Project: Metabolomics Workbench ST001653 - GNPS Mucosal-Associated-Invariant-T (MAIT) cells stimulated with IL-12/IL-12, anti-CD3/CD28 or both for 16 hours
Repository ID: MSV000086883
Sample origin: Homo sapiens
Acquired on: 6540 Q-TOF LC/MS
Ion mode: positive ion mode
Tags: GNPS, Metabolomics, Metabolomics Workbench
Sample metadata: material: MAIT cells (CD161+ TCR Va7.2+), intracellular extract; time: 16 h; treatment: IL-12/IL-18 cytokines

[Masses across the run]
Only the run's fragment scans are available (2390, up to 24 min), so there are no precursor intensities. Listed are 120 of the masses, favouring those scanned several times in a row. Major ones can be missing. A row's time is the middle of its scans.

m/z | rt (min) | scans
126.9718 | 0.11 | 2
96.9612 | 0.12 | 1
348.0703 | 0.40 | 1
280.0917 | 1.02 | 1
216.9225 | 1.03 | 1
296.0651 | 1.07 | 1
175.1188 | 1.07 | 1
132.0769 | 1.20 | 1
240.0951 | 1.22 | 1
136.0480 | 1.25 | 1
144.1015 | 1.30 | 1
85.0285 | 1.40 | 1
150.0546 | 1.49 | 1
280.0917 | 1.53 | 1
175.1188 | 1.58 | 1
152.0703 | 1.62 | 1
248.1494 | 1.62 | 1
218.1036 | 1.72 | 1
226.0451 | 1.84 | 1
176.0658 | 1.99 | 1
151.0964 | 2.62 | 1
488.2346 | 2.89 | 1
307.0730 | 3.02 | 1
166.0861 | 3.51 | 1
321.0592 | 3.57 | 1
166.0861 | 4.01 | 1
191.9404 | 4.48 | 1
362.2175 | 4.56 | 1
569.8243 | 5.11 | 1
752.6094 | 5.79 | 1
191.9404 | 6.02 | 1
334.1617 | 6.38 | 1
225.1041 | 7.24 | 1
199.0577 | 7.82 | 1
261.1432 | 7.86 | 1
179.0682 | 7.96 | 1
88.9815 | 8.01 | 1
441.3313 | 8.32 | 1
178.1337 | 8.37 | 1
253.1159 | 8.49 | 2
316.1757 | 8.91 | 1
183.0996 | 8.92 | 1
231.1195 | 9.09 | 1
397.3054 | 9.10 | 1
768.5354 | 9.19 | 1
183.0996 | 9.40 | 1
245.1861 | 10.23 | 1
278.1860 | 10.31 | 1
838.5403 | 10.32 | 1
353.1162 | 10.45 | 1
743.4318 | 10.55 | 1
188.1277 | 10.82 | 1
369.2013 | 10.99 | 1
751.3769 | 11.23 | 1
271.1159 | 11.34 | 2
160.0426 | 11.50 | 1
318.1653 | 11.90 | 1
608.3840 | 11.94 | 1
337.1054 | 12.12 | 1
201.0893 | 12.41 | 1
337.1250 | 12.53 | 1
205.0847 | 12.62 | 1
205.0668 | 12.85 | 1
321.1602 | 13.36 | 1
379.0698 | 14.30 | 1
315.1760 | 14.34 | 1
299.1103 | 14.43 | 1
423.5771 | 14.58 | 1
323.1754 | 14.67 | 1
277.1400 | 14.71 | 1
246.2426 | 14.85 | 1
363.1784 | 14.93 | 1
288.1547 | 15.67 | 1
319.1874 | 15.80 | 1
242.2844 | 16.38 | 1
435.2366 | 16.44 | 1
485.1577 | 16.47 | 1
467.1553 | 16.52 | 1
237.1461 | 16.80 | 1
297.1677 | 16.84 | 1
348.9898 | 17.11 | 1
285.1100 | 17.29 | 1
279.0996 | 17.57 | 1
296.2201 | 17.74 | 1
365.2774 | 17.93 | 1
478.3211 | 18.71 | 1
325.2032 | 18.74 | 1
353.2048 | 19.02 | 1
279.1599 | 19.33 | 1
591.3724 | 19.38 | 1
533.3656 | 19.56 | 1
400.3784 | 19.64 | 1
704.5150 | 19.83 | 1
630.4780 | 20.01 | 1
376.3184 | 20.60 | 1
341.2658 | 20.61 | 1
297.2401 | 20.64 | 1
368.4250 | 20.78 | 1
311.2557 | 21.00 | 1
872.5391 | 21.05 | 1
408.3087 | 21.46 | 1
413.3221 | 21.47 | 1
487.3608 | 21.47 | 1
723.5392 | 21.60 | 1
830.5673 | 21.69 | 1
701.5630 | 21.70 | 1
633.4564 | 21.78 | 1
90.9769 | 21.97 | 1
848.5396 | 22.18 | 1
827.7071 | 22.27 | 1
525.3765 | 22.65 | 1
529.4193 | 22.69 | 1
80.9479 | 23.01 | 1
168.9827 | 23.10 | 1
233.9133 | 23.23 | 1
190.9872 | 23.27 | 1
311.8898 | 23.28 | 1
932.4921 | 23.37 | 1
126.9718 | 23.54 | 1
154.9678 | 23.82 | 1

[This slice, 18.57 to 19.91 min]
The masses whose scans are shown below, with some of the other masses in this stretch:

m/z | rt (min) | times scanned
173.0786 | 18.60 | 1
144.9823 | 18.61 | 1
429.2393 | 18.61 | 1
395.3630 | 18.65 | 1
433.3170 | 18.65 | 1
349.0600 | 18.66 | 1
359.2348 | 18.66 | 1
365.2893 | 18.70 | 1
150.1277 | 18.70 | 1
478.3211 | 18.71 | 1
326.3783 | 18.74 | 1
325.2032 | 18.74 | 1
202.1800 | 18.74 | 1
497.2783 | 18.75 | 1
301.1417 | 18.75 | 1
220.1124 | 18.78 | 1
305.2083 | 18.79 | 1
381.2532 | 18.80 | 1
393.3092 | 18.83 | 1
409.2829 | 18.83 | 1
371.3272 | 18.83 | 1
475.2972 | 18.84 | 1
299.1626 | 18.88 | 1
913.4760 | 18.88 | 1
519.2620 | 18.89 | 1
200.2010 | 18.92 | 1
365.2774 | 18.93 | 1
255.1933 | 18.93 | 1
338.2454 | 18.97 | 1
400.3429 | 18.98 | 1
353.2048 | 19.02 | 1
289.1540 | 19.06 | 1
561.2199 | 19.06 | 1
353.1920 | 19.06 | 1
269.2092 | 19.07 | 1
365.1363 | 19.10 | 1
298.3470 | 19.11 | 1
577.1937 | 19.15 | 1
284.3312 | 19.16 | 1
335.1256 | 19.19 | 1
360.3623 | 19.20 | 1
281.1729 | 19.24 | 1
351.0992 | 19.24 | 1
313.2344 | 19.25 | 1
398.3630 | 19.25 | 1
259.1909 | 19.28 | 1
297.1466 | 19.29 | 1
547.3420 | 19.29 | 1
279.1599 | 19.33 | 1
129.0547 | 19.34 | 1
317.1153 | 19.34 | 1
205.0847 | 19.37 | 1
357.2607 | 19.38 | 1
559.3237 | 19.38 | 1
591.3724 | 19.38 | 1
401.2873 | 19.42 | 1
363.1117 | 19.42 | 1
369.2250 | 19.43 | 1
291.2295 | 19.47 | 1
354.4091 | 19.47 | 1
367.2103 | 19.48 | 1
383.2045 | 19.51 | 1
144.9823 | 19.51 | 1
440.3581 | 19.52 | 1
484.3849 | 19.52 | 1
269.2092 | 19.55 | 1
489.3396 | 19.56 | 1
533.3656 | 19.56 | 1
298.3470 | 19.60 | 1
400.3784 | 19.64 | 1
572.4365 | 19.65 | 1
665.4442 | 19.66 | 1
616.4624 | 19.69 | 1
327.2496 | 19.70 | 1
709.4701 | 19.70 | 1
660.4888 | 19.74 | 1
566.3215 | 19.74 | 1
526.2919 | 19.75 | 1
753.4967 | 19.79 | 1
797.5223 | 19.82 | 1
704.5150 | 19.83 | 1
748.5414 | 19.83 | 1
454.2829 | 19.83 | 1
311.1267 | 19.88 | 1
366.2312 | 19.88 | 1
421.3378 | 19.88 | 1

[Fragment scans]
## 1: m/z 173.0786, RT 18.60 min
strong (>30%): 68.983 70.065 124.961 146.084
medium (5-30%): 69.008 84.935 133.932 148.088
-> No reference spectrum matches. No formula scored well. By mass alone: 70.065 C4H8N+. Often a marker: 70.065 (proline immonium); isomers are possible.

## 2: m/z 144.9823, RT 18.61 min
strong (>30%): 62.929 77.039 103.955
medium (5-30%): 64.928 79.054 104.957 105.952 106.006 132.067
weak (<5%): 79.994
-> Likely inorganic or metal-containing ion.

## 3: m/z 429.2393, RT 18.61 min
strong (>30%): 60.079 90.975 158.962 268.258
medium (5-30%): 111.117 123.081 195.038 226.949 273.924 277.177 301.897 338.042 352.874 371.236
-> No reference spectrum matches. No formula scored well. By mass alone: 123.081 C8H11O+, 111.117 C8H15+.

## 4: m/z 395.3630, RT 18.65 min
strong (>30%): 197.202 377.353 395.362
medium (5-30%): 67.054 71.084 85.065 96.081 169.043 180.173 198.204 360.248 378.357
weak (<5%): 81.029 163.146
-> Ion formula C24H47N2O2+; adduct and structure open. A better scan would help confirm this.
Peak formulas, by exact mass: 395.362 C24H47N2O2+ precursor; 377.353 C24H45N2O+ (H2O lost); 197.202 C12H25N2+; 96.081 C6H10N+; 85.065 C5H9O+; 67.054 C5H7+

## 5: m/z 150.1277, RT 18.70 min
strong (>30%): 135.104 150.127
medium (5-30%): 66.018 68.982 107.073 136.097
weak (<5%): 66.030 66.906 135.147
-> Ion formula C10H16N+; adduct and structure open.
Peak formulas, by exact mass: 150.127 C10H16N+ precursor; 135.104 C9H13N+•; 107.073 C7H9N+•

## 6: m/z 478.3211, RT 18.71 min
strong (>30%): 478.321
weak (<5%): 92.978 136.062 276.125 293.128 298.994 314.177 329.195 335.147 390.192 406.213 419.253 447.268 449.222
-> Tentative composition C33H40N3+. A better scan would help confirm this.

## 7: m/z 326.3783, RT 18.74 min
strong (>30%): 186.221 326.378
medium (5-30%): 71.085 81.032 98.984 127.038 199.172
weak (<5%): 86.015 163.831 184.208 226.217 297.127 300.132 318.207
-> Didecyl-dimethylammonium, CCCCCCCCCC[N+](C)(C)CCCCCCCCCC or a close isomer (C22H48N, [M]+). Likely class: Organonitrogen compounds.
Ranked candidates for C22H48N [M]+: Didecyl-dimethylammonium, CCCCCCCCCC[N+](C)(C)CCCCCCCCCC 0.43; none of these 0.57
Peak formulas, by exact mass: 326.378 C22H48N+ precursor; 186.221 C12H28N+; 71.085 C5H11+

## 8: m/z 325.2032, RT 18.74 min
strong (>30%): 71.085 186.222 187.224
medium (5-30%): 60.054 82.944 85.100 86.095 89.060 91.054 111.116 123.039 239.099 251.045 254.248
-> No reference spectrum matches. No formula scored well. By mass alone: 111.116 C8H15+, 91.054 C7H7+, 89.060 C4H9O2+, 71.085 C5H11+. Often a marker: 89.060 (polyethylene glycol unit); isomers are possible.

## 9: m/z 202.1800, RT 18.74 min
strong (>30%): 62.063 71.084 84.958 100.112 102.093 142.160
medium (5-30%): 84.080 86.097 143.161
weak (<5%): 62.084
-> Tentative composition C11H24NO2+. A better scan would help confirm this.

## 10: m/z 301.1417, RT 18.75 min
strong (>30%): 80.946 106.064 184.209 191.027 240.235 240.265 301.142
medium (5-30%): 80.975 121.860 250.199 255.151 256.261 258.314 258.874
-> Tentative composition C16H22NaO4+. A better scan would help confirm this. Some main peaks are unassigned, so the spectrum may be mixed.

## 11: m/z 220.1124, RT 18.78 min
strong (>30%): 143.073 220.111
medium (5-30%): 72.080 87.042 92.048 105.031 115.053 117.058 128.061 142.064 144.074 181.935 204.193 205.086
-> [M+H]+ of C16H13N; a weak lead is N-Phenyl-2-naphthylamine, c1ccc(Nc2ccc3ccccc3c2)cc1 or something close to it. A better scan would help confirm this.
Ranked candidates for C16H13N [M+H]+: N-Phenyl-2-naphthylamine, c1ccc(Nc2ccc3ccccc3c2)cc1 0.39; N-Phenyl-1-naphthylamine, c1ccc(Nc2cccc3ccccc23)cc1 0.29; none of these 0.32
Peak formulas, by exact mass: 220.111 C16H14N+ precursor; 143.073 C10H9N+•; 142.064 C10H8N+ (C6H6 lost); 128.061 C10H8+•; 115.053 C9H7+

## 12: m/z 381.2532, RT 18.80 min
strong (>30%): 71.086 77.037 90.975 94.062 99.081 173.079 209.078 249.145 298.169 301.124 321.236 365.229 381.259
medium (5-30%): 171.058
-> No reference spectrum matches. No formula scored well. By mass alone: 99.081 C6H11O+, 71.086 C5H11+.

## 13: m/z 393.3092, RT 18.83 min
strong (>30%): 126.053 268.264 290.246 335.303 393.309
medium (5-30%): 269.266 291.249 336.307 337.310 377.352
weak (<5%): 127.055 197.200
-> [M+Na]+ of C21H42N2O3; probably Myristamidopropyl betaine, CCCCCCCCCCCCCC(=O)NCCC[N+](C)(C)CC(=O)[O-] or a near isomer. Likely class: Carboxylic acids and derivatives.
Peak formulas, by exact mass: 393.309 C21H42N2NaO3+ precursor; 335.303 C19H40N2NaO+ (C2H2O2 lost); 290.246 C17H33NNaO+; 268.264 C17H34NO+; 197.200 C12H25N2+; 126.053 C4H9NNaO2+

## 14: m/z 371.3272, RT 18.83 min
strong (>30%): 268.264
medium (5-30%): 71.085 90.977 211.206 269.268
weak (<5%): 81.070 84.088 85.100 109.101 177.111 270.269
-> Comes out with scan 13, and the two masses fit one molecule, C21H42N2O3, as [M+Na]+ there and [M+H]+ here. So this ion is probably C21H43N2O3+.
Peak formulas, by exact mass: 268.264 C17H34NO+; 211.206 C14H27O+; 109.101 C8H13+; 71.085 C5H11+

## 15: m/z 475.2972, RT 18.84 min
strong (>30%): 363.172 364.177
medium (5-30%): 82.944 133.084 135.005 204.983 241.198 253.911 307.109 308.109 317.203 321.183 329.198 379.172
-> Tentative composition C28H44O4P+. Some main peaks are unassigned, so the spectrum may be mixed.

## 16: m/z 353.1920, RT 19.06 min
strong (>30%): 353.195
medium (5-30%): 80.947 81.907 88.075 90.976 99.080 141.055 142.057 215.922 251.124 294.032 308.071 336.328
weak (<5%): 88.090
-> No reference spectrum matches. No formula scored well. By mass alone: 88.075 C4H10NO+.

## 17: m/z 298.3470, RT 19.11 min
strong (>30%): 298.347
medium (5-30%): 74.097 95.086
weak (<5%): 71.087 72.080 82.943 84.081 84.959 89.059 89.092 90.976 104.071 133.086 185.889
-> Ion formula C20H44N+; adduct and structure open. Likely class: Organonitrogen compounds.
Peak formulas, by exact mass: 298.347 C20H44N+ precursor; 74.097 C4H12N+; 72.080 C4H10N+

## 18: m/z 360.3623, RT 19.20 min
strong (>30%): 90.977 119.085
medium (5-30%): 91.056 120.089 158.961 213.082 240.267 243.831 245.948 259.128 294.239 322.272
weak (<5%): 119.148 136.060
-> Ion formula C25H46N+; adduct and structure open. Some main peaks are unassigned, so the spectrum may be mixed.

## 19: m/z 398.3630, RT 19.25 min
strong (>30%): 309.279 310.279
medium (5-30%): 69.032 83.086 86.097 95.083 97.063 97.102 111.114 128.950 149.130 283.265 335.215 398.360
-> Ion formula C24H48NO3+; adduct and structure open.
Peak formulas, by exact mass: 398.360 C24H48NO3+ precursor; 309.279 C20H37O2+ (C4H11NO lost); 86.097 C5H12N+; 83.086 C6H11+

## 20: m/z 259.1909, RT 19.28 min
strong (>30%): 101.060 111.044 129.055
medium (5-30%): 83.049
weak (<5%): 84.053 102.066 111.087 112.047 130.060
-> Likely formula C14H26O4 ([M+H]+, ion C14H27O4+). Likely class: Fatty Acyls.
Ranked candidates for C14H26O4 [M+H]+: Diisobutyl adipate, CC(C)COC(=O)CCCCC(=O)OCC(C)C 0.25; dibutyladipate, CCCCOC(=O)CCCCC(=O)OCCCC 0.14; none of these 0.61
Peak formulas, by exact mass: 129.055 C6H9O3+; 111.044 C6H7O2+; 101.060 C5H9O2+; 83.049 C5H7O+

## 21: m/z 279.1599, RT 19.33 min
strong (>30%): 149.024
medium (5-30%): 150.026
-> [M+H]+ of C16H22O4; a weak lead is Dibutyl phthalate, CCCCOC(=O)c1ccccc1C(=O)OCCCC or something close to it. Likely class: Benzene and substituted derivatives.
Peak formulas, by exact mass: 149.024 C8H5O3+

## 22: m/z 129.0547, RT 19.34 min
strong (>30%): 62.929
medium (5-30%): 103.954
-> Tentative composition C6H9O3+. Some main peaks are unassigned, so the spectrum may be mixed.

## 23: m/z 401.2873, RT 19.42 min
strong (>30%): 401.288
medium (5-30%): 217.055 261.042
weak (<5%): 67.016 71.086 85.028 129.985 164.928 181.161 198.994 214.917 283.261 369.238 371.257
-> Tentative composition C20H42NaO6+. This ion alone may not settle the call.

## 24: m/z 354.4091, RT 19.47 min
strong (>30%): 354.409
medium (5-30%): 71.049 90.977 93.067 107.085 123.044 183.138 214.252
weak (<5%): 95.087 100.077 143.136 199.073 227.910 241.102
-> Ion formula C24H52N+; adduct and structure open.

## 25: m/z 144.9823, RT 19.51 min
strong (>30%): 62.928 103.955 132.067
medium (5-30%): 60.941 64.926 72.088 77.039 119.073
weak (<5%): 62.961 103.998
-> Likely inorganic or metal-containing ion.

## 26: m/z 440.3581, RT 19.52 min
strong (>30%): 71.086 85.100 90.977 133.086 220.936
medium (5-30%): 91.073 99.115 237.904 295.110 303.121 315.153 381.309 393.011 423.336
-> Likely formula C22H46O7 ([M+NH4]+, ion C22H50NO7+). Some main peaks are unassigned, so the spectrum may be mixed.

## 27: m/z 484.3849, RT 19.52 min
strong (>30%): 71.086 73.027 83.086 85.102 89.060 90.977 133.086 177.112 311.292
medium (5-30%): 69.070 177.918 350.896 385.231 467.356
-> Likely formula C24H50O8 ([M+NH4]+, ion C24H54NO8+). Likely class: Organooxygen compounds.
Ranked candidates for C24H50O8 [M+NH4]+: CCCCCCCCCCOCCOCCOCCOCCOCCOCCOCCO 0.38; CCCCCCCCCCC(O)COCCOCCOCCOCCOCCOCCO 0.05; none of these 0.57
Peak formulas, by exact mass: 467.356 C24H51O8+ (NH3 lost); 177.112 C8H17O4+; 133.086 C6H13O3+; 89.060 C4H9O2+; 85.102 C6H13+; 83.086 C6H11+; 71.086 C5H11+; 69.070 C5H9+

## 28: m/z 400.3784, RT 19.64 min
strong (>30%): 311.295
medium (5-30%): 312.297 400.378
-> Ion formula C24H50NO3+; adduct and structure open.
Ranked candidates for C24H50NO3 [M]+: 2-hydroxyethyl-dimethyl-(2-octadecanoyloxyethyl)azanium, CCCCCCCCCCCCCCCCCC(=O)OCC[N+](C)(C)CCO 0.42; none of these 0.58
Peak formulas, by exact mass: 400.378 C24H50NO3+ precursor; 311.295 C20H39O2+ (C4H11NO lost)

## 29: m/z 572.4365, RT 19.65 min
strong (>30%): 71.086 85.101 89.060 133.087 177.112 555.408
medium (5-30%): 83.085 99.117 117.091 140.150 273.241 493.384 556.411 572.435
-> Ion formula C28H62NO10+; adduct and structure open. Likely class: Organooxygen compounds.
Peak formulas, by exact mass: 572.435 C28H62NO10+ precursor; 555.408 C28H59O10+ (NH3 lost); 273.241 C16H33O3+; 177.112 C8H17O4+; 133.087 C6H13O3+; 117.091 C6H13O2+; 99.117 C7H15+; 89.060 C4H9O2+; 85.101 C6H13+; 83.085 C6H11+; 71.086 C5H11+

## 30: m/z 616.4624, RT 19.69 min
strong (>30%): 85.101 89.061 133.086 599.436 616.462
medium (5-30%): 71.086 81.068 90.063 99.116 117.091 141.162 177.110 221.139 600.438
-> Likely formula C30H62O11 ([M+NH4]+, ion C30H66NO11+). Likely class: Organooxygen compounds.
Ranked candidates for C30H62O11 [M+NH4]+: CCCCCCCCCCOCCOCCOCCOCCOCCOCCOCCOCCOCCOCCO 0.46; none of these 0.54
Peak formulas, by exact mass: 616.462 C30H66NO11+ precursor; 599.436 C30H63O11+ (NH3 lost); 221.139 C10H21O5+; 133.086 C6H13O3+; 117.091 C6H13O2+; 99.116 C7H15+; 89.061 C4H9O2+; 85.101 C6H13+; 71.086 C5H11+

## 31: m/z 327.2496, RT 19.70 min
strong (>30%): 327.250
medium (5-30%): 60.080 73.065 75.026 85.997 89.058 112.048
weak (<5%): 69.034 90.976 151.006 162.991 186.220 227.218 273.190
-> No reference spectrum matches. No formula scored well. By mass alone: 73.065 C4H9O+, 69.034 C4H5O+.

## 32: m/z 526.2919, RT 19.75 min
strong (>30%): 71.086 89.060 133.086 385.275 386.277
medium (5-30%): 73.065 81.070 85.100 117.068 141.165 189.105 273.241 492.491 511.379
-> LPE 22:6, C27H44NO7P, [M+H]+; lysophosphatidylethanolamine by its class-specific fragments.
Peak formulas, by exact mass: 385.275 C25H37O3+; 273.241 C16H33O3+; 141.165 C10H21+; 85.100 C6H13+; 81.070 C6H9+; 73.065 C4H9O+; 71.086 C5H11+

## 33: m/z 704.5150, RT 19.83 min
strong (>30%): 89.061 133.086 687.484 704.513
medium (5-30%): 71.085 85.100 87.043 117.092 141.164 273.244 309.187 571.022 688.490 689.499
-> Likely formula C34H70O13 ([M+NH4]+, ion C34H74NO13+).
Ranked candidates for C34H70O13 [M+NH4]+: CCCCCCCCCCOCCOCCOCCOCCOCCOCCOCCOCCOCCOCCOCCOCCO 0.18; none of these 0.82
Peak formulas, by exact mass: 704.513 C34H74NO13+ precursor; 687.484 C34H71O13+ (NH3 lost); 273.244 C19H31N+•; 141.164 C10H21+; 133.086 C6H13O3+; 89.061 C4H9O2+; 85.100 C6H13+; 71.085 C5H11+

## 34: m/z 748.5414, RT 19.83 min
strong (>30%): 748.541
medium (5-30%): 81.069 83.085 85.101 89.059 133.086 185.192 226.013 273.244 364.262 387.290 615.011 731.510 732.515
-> Tentative composition C36H78NO14+.

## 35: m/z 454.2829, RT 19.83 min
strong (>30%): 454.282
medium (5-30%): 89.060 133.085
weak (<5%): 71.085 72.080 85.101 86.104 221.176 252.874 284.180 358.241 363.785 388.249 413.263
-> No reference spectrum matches. No formula scored well. By mass alone: 89.060 C4H9O2+, 85.101 C6H13+, 72.080 C4H10N+, 71.085 C5H11+. Often a marker: 89.060 (polyethylene glycol unit); isomers are possible.

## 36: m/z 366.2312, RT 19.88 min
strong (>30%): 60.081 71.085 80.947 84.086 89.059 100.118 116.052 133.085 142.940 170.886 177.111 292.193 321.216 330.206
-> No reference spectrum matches. No formula scored well. By mass alone: 89.059 C4H9O2+, 71.085 C5H11+, 60.081 C3H10N+. Often a marker: 89.059 (polyethylene glycol unit); isomers are possible.

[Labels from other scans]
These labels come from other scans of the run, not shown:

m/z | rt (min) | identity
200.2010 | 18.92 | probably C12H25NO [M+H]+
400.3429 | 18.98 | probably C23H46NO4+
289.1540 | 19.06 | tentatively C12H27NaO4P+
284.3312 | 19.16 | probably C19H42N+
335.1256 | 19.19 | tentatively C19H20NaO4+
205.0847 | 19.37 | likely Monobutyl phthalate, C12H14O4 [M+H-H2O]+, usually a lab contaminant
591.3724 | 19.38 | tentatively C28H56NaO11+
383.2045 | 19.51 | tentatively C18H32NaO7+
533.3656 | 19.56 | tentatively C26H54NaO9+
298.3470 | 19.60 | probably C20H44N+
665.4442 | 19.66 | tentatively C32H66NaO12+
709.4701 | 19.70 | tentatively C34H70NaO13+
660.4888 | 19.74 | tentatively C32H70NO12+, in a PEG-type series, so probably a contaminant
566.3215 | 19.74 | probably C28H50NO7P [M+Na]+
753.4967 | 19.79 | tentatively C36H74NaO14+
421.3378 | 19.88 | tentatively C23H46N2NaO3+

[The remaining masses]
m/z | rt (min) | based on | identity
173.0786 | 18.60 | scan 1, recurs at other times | unassigned (perhaps background, or a peak's tail)
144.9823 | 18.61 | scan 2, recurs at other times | probably an inorganic or metal-containing ion (perhaps background, or a peak's tail)
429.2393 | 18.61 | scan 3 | unassigned
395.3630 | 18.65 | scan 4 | probably C24H47N2O2+
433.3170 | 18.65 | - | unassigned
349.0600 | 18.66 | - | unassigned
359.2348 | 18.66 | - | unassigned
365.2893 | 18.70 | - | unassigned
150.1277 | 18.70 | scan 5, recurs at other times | C10H16N+ (perhaps background, or a peak's tail)
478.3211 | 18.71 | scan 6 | tentatively C33H40N3+
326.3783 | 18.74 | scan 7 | Didecyl-dimethylammonium or an isomer, C22H48N [M]+, usually a lab contaminant
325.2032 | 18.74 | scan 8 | unassigned
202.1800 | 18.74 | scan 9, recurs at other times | tentatively C11H24NO2+ (perhaps background, or a peak's tail)
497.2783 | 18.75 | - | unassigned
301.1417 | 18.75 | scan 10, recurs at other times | tentatively C16H22NaO4+ (the spectrum may be mixed) (perhaps background, or a peak's tail)
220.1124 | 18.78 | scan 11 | tentatively N-Phenyl-2-naphthylamine or an isomer, C16H13N [M+H]+, usually a lab contaminant
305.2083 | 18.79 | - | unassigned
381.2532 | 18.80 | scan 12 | unassigned
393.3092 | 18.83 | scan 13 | likely Myristamidopropyl betaine or an isomer, C21H42N2O3 [M+Na]+, usually a lab contaminant
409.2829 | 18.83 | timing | probably [M+K]+ of the molecule that gives 393.3092 (likely Myristamidopropyl betaine or an isomer), usually a lab contaminant
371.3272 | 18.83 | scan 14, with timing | probably [M+H]+ of the molecule that gives 393.3092 (likely Myristamidopropyl betaine or an isomer), usually a lab contaminant
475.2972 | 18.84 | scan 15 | tentatively C28H44O4P+ (the spectrum may be mixed)
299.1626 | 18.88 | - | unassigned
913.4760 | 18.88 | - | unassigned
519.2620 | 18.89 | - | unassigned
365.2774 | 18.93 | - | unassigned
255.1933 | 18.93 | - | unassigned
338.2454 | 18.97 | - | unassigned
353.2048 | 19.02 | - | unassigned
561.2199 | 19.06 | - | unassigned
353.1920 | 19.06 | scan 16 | unassigned
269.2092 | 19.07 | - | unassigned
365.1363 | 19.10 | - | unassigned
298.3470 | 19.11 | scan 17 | C20H44N+
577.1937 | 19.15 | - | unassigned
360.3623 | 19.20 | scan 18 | probably C25H46N+ (the spectrum may be mixed)
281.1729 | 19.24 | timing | probably [M+Na]+ of the molecule that gives 259.1909 (C14H26O4)
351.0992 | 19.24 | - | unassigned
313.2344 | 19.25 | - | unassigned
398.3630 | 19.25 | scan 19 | C24H48NO3+
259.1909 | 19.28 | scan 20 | probably C14H26O4 [M+H]+
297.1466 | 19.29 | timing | probably [M+K]+ of the molecule that gives 259.1909 (C14H26O4)
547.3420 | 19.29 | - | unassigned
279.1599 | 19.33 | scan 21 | tentatively Dibutyl phthalate or an isomer, C16H22O4 [M+H]+, usually a lab contaminant
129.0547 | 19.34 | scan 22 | tentatively C6H9O3+ (the spectrum may be mixed)
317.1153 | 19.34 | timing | probably [M+K]+ of the molecule that gives 279.1599 (tentatively Dibutyl phthalate or an isomer), usually a lab contaminant
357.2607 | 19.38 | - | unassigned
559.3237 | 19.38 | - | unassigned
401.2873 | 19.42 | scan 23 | tentatively C20H42NaO6+
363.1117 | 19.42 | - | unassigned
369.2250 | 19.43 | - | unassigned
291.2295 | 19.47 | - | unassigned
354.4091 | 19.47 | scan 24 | probably C24H52N+
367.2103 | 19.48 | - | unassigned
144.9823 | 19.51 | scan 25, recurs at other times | probably an inorganic or metal-containing ion (perhaps background, or a peak's tail)
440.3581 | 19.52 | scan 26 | probably C22H46O7 [M+NH4]+ (the spectrum may be mixed), in a PEG-type series, so probably a contaminant
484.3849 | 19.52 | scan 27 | probably C24H50O8 [M+NH4]+, in a PEG-type series, so probably a contaminant
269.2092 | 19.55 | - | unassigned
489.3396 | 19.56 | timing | probably [M+Na]+ of the molecule that gives 484.3849 (C24H50O8), in a PEG-type series, so probably a contaminant
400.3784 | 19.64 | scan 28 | C24H50NO3+
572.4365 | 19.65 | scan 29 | C28H62NO10+, in a PEG-type series, so probably a contaminant
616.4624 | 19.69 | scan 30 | probably C30H62O11 [M+NH4]+, in a PEG-type series, so probably a contaminant
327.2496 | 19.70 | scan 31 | unassigned
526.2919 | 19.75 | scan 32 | LPE 22:6, C27H44NO7P [M+H]+
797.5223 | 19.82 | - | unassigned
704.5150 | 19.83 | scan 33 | probably C34H70O13 [M+NH4]+, in a PEG-type series, so probably a contaminant
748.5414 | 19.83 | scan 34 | tentatively C36H78NO14+, in a PEG-type series, so probably a contaminant
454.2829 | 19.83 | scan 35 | unassigned
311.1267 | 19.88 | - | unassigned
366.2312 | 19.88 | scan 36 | unassigned

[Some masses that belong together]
- At 18.83 min, 3 masses probably come from one molecule, likely Myristamidopropyl betaine or an isomer (C21H42N2O3), usually a lab contaminant: 393.3092 [M+Na]+, 371.3272 [M+H]+ and 409.2829 [M+K]+.
- At 19.28 min, 3 masses probably come from one molecule, C14H26O4: 259.1909 [M+H]+, 281.1729 [M+Na]+ and 297.1466 [M+K]+.
- At 19.33 min, 2 masses probably come from one molecule, tentatively Dibutyl phthalate or an isomer (C16H22O4), usually a lab contaminant: 279.1599 [M+H]+ and 317.1153 [M+K]+.
- At 19.52 min, 2 masses probably come from one molecule, C24H50O8, in a PEG-type series, so probably a contaminant: 484.3849 [M+NH4]+ and 489.3396 [M+Na]+.